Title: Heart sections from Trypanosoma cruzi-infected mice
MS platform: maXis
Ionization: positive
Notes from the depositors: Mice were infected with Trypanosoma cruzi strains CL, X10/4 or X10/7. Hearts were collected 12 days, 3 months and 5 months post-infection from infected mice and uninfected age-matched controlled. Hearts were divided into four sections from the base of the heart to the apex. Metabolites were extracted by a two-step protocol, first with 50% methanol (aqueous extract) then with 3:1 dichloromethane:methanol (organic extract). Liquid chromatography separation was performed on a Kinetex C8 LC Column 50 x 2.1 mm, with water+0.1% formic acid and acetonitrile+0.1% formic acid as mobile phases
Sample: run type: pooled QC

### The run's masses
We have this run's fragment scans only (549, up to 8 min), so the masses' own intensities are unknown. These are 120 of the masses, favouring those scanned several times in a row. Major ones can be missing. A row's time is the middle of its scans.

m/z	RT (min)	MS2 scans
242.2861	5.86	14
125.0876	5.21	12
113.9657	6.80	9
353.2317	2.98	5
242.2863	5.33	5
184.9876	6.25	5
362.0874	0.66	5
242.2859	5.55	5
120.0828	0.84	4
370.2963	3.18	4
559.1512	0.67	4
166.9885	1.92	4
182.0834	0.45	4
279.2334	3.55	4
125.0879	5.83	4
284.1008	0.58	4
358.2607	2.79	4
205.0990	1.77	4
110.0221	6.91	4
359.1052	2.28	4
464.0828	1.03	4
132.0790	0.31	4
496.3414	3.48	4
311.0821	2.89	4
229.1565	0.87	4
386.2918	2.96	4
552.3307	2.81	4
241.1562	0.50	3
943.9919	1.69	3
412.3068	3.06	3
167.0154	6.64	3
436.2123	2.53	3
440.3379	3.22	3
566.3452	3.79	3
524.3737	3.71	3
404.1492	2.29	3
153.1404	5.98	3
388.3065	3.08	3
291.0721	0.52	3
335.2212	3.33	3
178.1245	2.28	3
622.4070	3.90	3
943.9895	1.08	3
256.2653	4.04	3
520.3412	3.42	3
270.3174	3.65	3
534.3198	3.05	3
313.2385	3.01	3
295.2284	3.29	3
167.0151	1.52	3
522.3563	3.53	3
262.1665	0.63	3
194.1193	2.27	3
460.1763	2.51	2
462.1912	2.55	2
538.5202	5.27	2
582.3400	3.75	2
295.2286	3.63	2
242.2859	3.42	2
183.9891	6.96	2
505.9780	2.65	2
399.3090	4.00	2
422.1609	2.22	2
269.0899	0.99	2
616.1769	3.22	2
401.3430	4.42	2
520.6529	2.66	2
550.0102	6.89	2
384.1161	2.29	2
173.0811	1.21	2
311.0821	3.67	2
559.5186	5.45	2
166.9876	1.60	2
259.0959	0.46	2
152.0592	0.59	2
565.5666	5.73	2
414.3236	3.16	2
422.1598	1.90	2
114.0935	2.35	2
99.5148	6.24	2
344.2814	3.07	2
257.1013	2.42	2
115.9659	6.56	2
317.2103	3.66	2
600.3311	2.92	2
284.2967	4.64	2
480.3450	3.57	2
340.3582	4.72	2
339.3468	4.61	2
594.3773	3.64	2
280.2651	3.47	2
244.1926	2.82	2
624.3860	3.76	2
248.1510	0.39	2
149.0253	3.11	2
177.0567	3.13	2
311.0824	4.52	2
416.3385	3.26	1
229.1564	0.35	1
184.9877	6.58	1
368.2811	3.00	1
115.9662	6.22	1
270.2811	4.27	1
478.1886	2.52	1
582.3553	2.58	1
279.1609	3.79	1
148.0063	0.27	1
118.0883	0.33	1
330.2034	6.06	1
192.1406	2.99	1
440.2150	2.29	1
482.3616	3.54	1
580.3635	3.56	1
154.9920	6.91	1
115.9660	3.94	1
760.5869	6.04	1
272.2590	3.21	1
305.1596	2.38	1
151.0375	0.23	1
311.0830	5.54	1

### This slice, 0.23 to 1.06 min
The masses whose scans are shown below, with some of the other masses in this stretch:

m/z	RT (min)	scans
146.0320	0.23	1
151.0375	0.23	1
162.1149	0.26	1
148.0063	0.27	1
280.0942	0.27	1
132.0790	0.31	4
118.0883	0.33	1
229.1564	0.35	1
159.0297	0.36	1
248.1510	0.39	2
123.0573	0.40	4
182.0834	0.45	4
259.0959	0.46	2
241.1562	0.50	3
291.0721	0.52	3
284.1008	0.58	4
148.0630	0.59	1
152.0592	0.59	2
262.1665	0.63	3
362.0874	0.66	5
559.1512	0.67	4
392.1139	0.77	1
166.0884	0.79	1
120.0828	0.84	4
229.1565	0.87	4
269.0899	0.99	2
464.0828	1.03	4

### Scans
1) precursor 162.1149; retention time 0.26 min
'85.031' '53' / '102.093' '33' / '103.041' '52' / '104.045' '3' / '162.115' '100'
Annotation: Precursor loses C3H9N to 103.041, C2H4O2 to 102.093. Low-mass fragments fit 102.093 C5H12NO+.

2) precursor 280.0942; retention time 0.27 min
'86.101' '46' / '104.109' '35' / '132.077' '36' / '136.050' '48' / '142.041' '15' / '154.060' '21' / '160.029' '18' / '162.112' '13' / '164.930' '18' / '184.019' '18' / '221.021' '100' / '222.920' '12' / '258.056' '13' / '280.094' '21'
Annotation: Tentative composition C8H20NNaO6P+. Some main peaks are unassigned, so the spectrum may be mixed.

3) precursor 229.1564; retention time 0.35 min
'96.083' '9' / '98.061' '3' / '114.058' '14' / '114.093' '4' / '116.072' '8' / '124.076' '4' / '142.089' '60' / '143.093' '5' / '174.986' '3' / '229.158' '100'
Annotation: Low-mass fragments fit 116.072 C5H10NO2+, 114.093 C6H12NO+.

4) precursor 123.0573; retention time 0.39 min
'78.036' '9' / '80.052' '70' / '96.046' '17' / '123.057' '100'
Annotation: Tentative composition C4H12O2P+. May be an in-source fragment.

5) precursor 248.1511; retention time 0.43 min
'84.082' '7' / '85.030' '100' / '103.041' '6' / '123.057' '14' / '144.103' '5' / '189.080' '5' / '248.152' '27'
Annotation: Tentative composition C11H22NO5+. This scan alone may not settle the call. Some main peaks are unassigned, so the spectrum may be mixed.

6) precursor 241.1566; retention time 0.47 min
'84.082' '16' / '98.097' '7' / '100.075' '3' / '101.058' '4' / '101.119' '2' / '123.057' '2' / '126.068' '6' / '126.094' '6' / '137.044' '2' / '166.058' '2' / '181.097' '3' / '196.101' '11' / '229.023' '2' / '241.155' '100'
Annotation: The ion is C12H21N2O3+. This scan alone may not settle the call. (p = 0.93).
Peak assignments:
84.082: C5H10N+
98.097: C6H12N+
100.075: C5H10NO+
181.097: C9H13N2O2+
241.155: C12H21N2O3+ (precursor)

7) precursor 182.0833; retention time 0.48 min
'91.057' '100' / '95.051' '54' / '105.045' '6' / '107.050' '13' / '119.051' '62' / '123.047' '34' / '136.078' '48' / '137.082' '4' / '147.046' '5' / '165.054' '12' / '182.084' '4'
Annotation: Tentative composition C9H12NO3+. This scan alone may not settle the call. Some main peaks are unassigned, so the spectrum may be mixed.

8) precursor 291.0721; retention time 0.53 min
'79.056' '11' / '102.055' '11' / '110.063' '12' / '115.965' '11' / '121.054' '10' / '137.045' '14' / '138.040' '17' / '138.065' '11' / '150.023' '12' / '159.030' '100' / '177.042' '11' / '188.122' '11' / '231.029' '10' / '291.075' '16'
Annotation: [M+Na]+ of C10H12N4O5; best candidate, uncertain: Inosine, O=c1nc[nH]c2c1ncn2C1OC(CO)C(O)C1O. This scan alone may not settle the call. (p = 0.63).
Structure candidates for C10H12N4O5 [M+Na]+, most likely first:
Inosine, O=c1nc[nH]c2c1ncn2C1OC(CO)C(O)C1O: 0.63
Allopurinol riboside, OCC1OC(n2ncc3c(O)ncnc32)C(O)C1O: 0.03
other: 0.34
Peak assignments:
79.056: C6H7+
102.055: C4H8NO2+
138.040: C3H8NO5+

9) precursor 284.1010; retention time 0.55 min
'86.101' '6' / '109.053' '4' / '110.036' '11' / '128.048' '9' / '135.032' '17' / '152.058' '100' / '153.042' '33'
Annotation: Likely formula C10H13N5O5 ([M+H]+, ion C10H14N5O5+). (p = 0.97). Class: Purine nucleosides.
Structure candidates for C10H13N5O5 [M+H]+, most likely first:
Guanosine, Nc1nc2c(ncn2C2OC(CO)C(O)C2O)c(=O)[nH]1: 0.42
other: 0.58
Peak assignments:
110.036: C4H4N3O+
152.058: C5H6N5O+

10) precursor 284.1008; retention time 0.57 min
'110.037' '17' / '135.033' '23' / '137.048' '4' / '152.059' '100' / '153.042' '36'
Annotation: Likely formula C10H13N5O5 ([M+H]+, ion C10H14N5O5+). (p = 0.96). Class: Purine nucleosides.
Structure candidates for C10H13N5O5 [M+H]+, most likely first:
Guanosine, Nc1nc2c(ncn2C2OC(CO)C(O)C2O)c(=O)[nH]1: 0.42
other: 0.58

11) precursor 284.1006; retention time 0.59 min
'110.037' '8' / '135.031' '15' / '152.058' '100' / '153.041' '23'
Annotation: Likely formula C10H13N5O5 ([M+H]+, ion C10H14N5O5+). (p = 0.99). Class: Purine nucleosides.
Structure candidates for C10H13N5O5 [M+H]+, most likely first:
Guanosine, Nc1nc2c(ncn2C2OC(CO)C(O)C2O)c(=O)[nH]1: 0.43
other: 0.57
Peak assignments:
135.031: C5H3N4O+
153.041: C5H5N4O2+

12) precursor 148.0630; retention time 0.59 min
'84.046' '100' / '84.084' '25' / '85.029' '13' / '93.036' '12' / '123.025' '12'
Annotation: Precursor loses CH2O2 + H2O to 84.046. Low-mass fragments fit 85.029 C4H5O2+, 84.046 C4H6NO+. Often a marker: 84.046 (glutamate or glutamine fragment); isomers are possible.

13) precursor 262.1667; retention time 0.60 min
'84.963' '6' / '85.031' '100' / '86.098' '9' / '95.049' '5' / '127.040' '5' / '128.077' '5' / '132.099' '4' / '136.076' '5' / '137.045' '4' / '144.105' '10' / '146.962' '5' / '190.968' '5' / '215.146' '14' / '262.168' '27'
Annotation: The ion is C12H24NO5+. This scan alone may not settle the call. Some main peaks are unassigned, so the spectrum may be mixed.

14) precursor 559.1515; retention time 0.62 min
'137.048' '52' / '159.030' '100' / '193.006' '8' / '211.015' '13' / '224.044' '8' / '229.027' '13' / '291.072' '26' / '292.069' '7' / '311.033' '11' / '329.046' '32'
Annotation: The ion is C20H24N8NaO10+. (p = 0.99).
Peak assignments:
193.006: C2H6N2NaO7+

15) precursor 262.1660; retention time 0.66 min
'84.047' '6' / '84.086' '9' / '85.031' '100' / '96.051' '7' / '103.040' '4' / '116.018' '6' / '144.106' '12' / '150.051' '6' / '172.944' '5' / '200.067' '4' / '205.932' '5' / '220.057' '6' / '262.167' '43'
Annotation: Tentative composition C12H24NO5+. This scan alone may not settle the call. Some main peaks are unassigned, so the spectrum may be mixed.

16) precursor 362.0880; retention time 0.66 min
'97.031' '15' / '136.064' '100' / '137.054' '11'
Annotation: Likely formula C11H16N5O7P ([M+H]+, ion C11H17N5O7P+). (p = 0.92).
Structure candidates for C11H16N5O7P [M+H]+, most likely first:
COP(=O)(O)OCC1OC(n2cnc3c(N)ncnc32)C(O)C1O: 0.21
2'-O-methyladenosine 5'-monophosphate, COC1C(O)C(COP(=O)(O)O)OC1n1cnc2c(N)ncnc21: 0.04
other: 0.75

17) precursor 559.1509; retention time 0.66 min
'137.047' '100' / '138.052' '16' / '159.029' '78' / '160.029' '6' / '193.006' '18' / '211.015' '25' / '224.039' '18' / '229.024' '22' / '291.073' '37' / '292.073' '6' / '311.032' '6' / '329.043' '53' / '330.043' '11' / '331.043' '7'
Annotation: The ion is C20H24N8NaO10+. (p = 0.99).
Peak assignments:
193.006: C2H6N2NaO7+

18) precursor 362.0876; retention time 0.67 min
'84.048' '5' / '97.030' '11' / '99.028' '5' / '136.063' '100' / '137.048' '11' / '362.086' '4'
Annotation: Likely formula C11H16N5O7P ([M+H]+, ion C11H17N5O7P+). (p = 0.84)

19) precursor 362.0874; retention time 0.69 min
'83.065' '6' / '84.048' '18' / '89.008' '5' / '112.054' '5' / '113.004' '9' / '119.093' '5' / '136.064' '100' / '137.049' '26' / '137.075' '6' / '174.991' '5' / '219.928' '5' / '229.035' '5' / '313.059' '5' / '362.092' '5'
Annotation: Likely formula C11H16N5O7P ([M+H]+, ion C11H17N5O7P+). (p = 0.74).
Structure candidates for C11H16N5O7P [M+H]+, most likely first:
COP(=O)(O)OCC1OC(n2cnc3c(N)ncnc32)C(O)C1O: 0.14
2'-O-methyladenosine 5'-monophosphate, COC1C(O)C(COP(=O)(O)O)OC1n1cnc2c(N)ncnc21: 0.12
COP(=O)(O)OC1C(CO)OC(n2cnc3c(N)ncnc32)C1O: 0.11
COC1C(OP(=O)(O)O)C(CO)OC1n1cnc2c(N)ncnc21: 0.04
COC1C(CO)OC(n2cnc3c(N)ncnc32)C1OP(=O)(O)O: 0.04
other: 0.55
Peak assignments:
174.991: C4H4N2O4P+

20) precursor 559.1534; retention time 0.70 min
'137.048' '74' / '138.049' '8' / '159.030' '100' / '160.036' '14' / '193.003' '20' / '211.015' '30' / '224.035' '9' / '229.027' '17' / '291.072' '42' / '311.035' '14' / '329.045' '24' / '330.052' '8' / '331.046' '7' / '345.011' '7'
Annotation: The ion is C20H24N8NaO10+. (p = 0.99) Class: Purine nucleosides.

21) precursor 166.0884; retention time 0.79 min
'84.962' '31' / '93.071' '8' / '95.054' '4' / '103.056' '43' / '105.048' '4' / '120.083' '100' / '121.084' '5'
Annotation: Precursor loses CH2O2 to 120.083. Low-mass fragments fit 93.071 C7H9+.

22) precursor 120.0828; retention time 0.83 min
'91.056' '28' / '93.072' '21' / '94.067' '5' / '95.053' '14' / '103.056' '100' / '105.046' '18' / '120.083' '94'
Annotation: Precursor loses NH3 to 103.056, HCN to 93.072.

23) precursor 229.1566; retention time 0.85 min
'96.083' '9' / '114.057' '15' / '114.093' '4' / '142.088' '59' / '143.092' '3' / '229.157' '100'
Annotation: Likely formula C11H20N2O3 ([M+H]+, ion C11H21N2O3+). This scan alone may not settle the call. (p = 0.75).
Peak assignments:
142.088: C7H12NO2+
229.157: C11H21N2O3+ (precursor)

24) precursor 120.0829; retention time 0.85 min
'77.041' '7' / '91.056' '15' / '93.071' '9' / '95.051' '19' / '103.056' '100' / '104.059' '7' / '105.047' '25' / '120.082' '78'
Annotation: Precursor loses NH3 to 103.056. Low-mass fragments fit 93.071 C7H9+.

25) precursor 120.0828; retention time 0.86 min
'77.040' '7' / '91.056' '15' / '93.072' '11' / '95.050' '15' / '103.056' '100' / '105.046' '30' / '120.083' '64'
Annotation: Precursor loses NH3 to 103.056, HCN to 93.072.

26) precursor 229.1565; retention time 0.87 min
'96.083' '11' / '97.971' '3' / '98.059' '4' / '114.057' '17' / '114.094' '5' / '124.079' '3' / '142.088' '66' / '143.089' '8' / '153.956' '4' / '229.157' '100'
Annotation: Tentative composition C11H21N2O3+. This scan alone may not settle the call.

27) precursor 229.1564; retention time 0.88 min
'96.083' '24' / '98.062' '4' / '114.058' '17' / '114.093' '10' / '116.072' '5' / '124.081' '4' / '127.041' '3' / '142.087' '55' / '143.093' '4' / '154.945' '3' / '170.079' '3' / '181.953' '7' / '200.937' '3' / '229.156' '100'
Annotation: Likely formula C11H20N2O3 ([M+H]+, ion C11H21N2O3+). This scan alone may not settle the call. (p = 0.76).
Peak assignments:
98.062: C5H8NO+
114.093: C6H12NO+
116.072: C5H10NO2+
142.087: C7H12NO2+
229.156: C11H21N2O3+ (precursor)

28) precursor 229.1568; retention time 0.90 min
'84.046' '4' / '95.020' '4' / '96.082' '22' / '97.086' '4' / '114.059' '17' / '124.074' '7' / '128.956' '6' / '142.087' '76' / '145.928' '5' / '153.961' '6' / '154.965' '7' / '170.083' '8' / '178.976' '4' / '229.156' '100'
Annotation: [M]+ of C11H21N2O3; best candidate, uncertain: Tmap, CC(C(=O)N1CCCC1C(=O)[O-])[N+](C)(C)C. This scan alone may not settle the call. (p = 0.63).
Structure candidates for C11H20N2O3 [M]+, most likely first:
Tmap, CC(C(=O)N1CCCC1C(=O)[O-])[N+](C)(C)C: 0.63
other: 0.37
Peak assignments:
84.046: C4H6NO+
96.082: C6H10N+
142.087: C7H12NO2+
170.083: C8H12NO3+
229.156: C11H21N2O3+ (precursor)

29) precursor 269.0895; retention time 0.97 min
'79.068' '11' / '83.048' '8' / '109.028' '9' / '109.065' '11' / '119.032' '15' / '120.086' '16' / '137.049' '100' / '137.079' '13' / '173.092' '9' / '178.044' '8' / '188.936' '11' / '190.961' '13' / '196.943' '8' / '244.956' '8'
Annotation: Likely formula C10H12N4O5 ([M+H]+, ion C10H13N4O5+). (p = 0.84). Class: Purine nucleosides.
Structure candidates for C10H12N4O5 [M+H]+, most likely first:
Allopurinol riboside, OCC1OC(n2ncc3c(O)ncnc32)C(O)C1O: 0.17
Inosine, O=c1nc[nH]c2c1ncn2C1OC(CO)C(O)C1O: 0.05
other: 0.78
Peak assignments:
83.048: C5H7O+
109.028: C6H5O2+
109.065: C7H9O+
173.092: C7H13N2O3+

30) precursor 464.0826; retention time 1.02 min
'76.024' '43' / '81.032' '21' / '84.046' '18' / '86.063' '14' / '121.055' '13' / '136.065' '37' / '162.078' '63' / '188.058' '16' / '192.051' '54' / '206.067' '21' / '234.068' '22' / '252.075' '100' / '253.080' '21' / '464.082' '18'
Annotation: Best structure, with high confidence: N(6)-(1,2-dicarboxyethyl)-AMP, O=C(O)CC(Nc1ncnc2c1ncn2C1OC(COP(=O)(O)O)C(O)C1O)C(=O)O (C14H18N5O11P, [M+H]+). (p = 0.98).
Structure candidates for C14H18N5O11P [M+H]+, most likely first:
N(6)-(1,2-dicarboxyethyl)-AMP, O=C(O)CC(Nc1ncnc2c1ncn2C1OC(COP(=O)(O)O)C(O)C1O)C(=O)O: 0.98
other: 0.02
Peak assignments:
84.046: C4H6NO+
464.082: C14H19N5O11P+ (precursor)

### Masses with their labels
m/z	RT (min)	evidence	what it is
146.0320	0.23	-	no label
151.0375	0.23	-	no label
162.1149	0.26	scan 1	no label
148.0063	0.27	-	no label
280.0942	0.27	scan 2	tentatively C8H20NNaO6P+ (the spectrum may be mixed)
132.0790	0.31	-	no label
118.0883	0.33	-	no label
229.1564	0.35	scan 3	no label
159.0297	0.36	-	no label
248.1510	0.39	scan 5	tentatively C11H22NO5+ (the spectrum may be mixed)
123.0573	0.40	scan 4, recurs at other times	tentatively C4H12O2P+ (perhaps background, or a peak's tail)
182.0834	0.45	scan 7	tentatively C9H12NO3+ (the spectrum may be mixed)
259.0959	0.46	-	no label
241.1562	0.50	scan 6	probably C12H21N2O3+
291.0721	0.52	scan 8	tentatively Inosine, C10H12N4O5 [M+Na]+
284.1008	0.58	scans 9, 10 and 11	probably C10H13N5O5 [M+H]+
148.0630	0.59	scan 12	no label
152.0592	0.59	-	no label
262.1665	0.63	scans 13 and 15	probably C12H24NO5+ (the spectrum may be mixed)
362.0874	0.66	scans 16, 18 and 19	probably C11H16N5O7P [M+H]+
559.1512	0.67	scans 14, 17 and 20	C20H24N8NaO10+
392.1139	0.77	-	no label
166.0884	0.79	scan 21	no label
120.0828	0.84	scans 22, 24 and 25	no label
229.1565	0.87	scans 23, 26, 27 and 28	tentatively Tmap, C11H21N2O3 [M]+
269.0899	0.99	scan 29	probably C10H12N4O5 [M+H]+
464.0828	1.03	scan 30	N(6)-(1,2-dicarboxyethyl)-AMP, C14H18N5O11P [M+H]+